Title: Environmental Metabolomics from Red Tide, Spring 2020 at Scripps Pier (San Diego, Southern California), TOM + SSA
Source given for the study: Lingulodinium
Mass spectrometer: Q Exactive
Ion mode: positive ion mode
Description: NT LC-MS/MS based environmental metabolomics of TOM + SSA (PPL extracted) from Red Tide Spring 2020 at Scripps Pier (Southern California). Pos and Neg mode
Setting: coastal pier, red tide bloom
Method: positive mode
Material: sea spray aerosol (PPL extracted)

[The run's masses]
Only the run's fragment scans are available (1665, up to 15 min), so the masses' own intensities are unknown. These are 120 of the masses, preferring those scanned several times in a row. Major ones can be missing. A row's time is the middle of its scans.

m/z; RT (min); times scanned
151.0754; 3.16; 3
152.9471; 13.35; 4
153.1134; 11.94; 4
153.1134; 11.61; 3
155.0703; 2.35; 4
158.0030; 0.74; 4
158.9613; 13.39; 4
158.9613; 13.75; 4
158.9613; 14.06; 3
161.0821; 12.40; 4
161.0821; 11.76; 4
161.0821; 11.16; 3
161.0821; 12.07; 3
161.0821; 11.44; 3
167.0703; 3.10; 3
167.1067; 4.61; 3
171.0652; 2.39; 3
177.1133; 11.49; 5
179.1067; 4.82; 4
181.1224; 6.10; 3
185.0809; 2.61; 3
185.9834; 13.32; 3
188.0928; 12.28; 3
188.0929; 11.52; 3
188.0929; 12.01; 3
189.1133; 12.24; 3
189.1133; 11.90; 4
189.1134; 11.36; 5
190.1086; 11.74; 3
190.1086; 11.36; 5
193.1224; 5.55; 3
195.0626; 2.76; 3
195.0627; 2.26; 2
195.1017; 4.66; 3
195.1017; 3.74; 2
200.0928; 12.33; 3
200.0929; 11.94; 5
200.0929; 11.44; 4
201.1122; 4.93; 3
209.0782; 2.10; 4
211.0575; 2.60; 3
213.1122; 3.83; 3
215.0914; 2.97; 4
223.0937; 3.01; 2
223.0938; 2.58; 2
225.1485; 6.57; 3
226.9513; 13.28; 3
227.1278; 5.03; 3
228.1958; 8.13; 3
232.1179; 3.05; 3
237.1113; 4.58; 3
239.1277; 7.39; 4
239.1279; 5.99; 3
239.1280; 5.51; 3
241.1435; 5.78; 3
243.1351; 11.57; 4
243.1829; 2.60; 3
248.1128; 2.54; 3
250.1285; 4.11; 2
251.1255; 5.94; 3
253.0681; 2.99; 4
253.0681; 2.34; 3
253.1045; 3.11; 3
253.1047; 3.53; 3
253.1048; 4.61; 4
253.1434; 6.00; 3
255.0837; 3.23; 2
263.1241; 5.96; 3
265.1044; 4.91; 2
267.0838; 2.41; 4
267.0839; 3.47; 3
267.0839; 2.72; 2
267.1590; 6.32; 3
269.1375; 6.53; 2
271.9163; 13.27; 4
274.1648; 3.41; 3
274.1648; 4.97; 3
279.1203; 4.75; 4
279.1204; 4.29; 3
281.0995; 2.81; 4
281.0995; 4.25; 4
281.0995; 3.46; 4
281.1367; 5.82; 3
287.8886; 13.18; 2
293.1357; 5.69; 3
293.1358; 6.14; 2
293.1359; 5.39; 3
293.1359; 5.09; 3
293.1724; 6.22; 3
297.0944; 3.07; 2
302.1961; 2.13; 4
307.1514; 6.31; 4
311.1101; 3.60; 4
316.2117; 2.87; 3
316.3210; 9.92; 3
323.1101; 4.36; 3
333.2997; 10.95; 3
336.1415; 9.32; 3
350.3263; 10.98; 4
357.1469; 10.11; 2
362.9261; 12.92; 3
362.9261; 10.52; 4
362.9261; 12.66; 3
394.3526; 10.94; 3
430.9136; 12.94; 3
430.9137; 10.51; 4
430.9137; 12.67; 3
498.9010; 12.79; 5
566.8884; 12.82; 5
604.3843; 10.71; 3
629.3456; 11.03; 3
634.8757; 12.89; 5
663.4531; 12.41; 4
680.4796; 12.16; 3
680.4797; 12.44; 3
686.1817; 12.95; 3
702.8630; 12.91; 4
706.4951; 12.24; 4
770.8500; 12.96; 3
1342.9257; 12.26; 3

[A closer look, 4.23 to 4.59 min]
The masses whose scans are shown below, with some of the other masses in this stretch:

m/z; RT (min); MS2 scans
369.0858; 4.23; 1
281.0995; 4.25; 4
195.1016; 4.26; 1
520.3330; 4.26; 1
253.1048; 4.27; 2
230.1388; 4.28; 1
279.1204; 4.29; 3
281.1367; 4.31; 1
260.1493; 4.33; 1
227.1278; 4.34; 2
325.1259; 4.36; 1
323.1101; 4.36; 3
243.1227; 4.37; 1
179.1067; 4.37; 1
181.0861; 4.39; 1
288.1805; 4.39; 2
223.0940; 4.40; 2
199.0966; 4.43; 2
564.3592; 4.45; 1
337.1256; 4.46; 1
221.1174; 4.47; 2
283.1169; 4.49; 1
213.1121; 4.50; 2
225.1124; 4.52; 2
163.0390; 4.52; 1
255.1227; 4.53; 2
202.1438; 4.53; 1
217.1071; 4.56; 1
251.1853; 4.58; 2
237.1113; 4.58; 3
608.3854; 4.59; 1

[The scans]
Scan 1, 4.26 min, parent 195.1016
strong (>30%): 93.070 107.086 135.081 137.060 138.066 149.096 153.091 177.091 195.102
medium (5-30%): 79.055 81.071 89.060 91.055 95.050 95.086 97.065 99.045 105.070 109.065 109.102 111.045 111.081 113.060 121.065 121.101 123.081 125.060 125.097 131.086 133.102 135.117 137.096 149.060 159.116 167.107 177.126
Composition C11H15O3+; not identified further. Confidence 1.00.

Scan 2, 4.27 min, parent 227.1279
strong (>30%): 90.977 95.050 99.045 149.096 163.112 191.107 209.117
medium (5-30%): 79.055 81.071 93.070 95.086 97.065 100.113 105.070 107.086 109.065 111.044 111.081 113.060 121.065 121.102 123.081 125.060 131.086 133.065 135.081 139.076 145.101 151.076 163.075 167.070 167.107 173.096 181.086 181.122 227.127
Likely formula C12H18O4 ([M+H]+, ion C12H19O4+). Confidence 0.92.

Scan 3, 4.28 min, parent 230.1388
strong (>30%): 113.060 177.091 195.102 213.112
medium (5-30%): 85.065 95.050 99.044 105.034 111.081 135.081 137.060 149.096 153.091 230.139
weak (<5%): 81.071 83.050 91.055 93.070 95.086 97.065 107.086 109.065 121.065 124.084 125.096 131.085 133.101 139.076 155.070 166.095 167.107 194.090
Composition C11H20NO4+; not identified further. Confidence 1.00.

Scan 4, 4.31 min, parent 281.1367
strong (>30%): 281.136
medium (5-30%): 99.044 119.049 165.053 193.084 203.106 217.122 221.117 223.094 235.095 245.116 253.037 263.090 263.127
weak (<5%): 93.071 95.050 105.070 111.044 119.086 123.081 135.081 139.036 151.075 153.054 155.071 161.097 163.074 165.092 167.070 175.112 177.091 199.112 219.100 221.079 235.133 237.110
Neutral losses: H2O to 263.127, 2 H2O to 245.116, C2H6O to 235.095, C2H4O2 to 221.117. Best ion formula, uncertain: C13H22NaO5+. Confidence 0.65.

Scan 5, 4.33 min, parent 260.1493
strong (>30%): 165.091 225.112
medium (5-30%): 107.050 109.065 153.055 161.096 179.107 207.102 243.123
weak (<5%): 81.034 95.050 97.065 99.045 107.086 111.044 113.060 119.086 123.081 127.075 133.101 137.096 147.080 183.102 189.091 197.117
Composition C12H22NO5+; not identified further. This ion alone may not settle the call. Confidence 0.93.

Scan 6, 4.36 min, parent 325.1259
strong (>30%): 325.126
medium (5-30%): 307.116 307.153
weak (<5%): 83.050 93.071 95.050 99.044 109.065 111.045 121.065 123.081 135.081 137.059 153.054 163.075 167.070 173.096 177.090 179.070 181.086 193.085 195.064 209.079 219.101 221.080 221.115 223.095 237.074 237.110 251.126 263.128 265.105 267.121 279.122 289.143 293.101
Neutral losses: H2O to 307.116, CH4O to 293.101, C2H4O2 to 265.105, C5H8O4 to 193.085. Best ion formula, uncertain: C14H22NaO7+. Confidence 0.84.

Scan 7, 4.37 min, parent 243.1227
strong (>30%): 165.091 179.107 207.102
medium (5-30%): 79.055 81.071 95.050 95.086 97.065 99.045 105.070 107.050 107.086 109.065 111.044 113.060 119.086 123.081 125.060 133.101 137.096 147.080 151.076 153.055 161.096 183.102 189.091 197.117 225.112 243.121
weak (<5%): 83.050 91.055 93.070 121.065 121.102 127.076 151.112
Likely formula C12H18O5 ([M+H]+, ion C12H19O5+). Confidence 0.89.

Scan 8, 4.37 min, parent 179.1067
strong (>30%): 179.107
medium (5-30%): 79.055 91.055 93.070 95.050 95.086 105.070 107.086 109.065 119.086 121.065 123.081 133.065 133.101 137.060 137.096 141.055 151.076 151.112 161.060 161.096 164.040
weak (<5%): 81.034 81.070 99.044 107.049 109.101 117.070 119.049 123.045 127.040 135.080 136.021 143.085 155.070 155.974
Composition C11H15O2+; not identified further. Possibly formed in the source. Confidence 1.00.

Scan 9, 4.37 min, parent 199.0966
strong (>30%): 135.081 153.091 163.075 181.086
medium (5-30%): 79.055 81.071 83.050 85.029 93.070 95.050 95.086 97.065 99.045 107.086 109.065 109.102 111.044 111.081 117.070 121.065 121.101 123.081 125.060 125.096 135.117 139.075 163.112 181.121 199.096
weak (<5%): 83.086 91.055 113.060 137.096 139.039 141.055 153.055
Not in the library, but it fragments like Loliolide (CC1(C)CC(O)CC2(C)OC(=O)C=C12) offset by +1.9793 = +O -CH2. 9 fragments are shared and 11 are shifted. Ion C10H15O4+, neutral C10H14O4. The formula is firmer than the structure.

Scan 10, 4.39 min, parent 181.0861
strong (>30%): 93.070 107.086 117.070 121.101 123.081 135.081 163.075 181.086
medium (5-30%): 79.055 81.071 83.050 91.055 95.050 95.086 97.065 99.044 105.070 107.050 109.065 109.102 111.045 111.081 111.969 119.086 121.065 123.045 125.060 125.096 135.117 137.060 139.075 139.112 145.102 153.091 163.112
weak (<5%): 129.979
Composition C10H13O3+; not identified further. Confidence 1.00.

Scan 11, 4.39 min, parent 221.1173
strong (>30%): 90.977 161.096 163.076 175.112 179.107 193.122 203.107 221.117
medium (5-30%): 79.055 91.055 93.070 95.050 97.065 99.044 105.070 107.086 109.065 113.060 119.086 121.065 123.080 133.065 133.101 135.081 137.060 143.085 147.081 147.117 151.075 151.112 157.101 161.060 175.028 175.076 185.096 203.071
Neutral losses: H2O to 203.107, C2H2O to 179.107, CH2O2 to 175.112, C2H4O2 to 161.096. Composition C13H17O3+; not identified further. Confidence 1.00.
Chance of each structure for C13H16O3 [M+H]+: CC(=O)C=CC12OC1(C)C=CC(=O)C2(C)C: 18%; not listed: 82%

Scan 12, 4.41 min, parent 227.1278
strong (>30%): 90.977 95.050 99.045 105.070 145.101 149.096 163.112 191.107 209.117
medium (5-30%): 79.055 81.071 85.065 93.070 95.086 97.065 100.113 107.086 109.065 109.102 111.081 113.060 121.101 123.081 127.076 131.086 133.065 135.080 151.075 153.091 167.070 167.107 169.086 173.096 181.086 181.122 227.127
Likely formula C12H18O4 ([M+H]+, ion C12H19O4+). Confidence 0.92.

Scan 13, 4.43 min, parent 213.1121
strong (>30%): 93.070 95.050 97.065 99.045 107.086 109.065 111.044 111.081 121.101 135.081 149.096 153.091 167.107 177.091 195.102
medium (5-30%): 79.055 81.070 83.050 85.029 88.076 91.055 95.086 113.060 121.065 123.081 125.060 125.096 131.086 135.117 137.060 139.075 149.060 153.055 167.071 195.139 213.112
Likely formula C11H16O4 ([M+H]+, ion C11H17O4+). Confidence 0.89.

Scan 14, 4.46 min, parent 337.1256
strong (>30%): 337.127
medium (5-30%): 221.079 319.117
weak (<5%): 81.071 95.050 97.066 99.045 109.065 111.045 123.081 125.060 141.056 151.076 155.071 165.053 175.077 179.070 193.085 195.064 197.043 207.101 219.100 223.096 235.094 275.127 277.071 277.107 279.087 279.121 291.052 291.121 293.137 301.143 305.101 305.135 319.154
Likely formula C15H22O7 ([M+Na]+, ion C15H22NaO7+). Confidence 0.95.
Chance of each structure for C15H22O7 [M+Na]+: CC1CCC2(O)C(C)C(=O)OC3OC4(C)CCC1(O)C32OO4: 15%; not listed: 85%

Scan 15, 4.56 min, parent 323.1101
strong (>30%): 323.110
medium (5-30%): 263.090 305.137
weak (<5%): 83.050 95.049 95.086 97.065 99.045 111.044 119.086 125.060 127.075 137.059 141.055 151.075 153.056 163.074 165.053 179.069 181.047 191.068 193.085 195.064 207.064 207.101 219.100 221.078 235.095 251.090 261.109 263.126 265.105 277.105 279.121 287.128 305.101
Neutral losses: H2O to 305.101, CO2 to 279.121, C2H4O2 to 263.090, C5H8O4 to 191.068. Composition C14H20NaO7+; not identified further. This ion alone may not settle the call. Confidence 0.94.

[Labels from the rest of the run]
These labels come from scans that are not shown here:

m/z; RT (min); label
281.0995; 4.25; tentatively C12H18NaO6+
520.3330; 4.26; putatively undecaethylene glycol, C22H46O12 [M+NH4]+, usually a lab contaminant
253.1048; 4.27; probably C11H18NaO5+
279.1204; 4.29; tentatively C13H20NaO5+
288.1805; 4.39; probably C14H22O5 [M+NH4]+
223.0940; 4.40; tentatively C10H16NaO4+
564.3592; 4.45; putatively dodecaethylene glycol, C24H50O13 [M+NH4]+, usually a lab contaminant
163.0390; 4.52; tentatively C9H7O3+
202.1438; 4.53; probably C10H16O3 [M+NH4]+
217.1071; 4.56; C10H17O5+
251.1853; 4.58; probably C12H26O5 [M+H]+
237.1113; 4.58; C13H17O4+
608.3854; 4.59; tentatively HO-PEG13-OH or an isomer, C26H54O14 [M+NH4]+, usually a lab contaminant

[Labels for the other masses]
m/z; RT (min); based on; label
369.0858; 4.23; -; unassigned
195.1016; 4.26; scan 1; C11H15O3+
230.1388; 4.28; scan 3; C11H20NO4+
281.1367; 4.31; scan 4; tentatively C13H22NaO5+
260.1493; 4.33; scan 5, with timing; probably [M+NH4]+ of the molecule that gives 243.1227 (C12H18O5)
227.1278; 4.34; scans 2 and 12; probably C12H18O4 [M+H]+
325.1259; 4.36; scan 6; tentatively C14H22NaO7+
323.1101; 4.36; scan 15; probably C14H20NaO7+
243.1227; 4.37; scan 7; probably C12H18O5 [M+H]+
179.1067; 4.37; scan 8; C11H15O2+
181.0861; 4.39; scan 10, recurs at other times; C10H13O3+ (perhaps background, or a peak's tail)
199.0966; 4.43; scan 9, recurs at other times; C10H15O4+ (perhaps background, or a peak's tail)
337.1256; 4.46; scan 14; probably C15H22O7 [M+Na]+
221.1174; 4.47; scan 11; C13H17O3+
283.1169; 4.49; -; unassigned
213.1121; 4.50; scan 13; probably C11H16O4 [M+H]+
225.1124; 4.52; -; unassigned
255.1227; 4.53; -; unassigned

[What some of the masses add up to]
- At 4.37 min, 2 masses probably come from one molecule, C12H18O5: 243.1227 [M+H]+ and 260.1493 [M+NH4]+.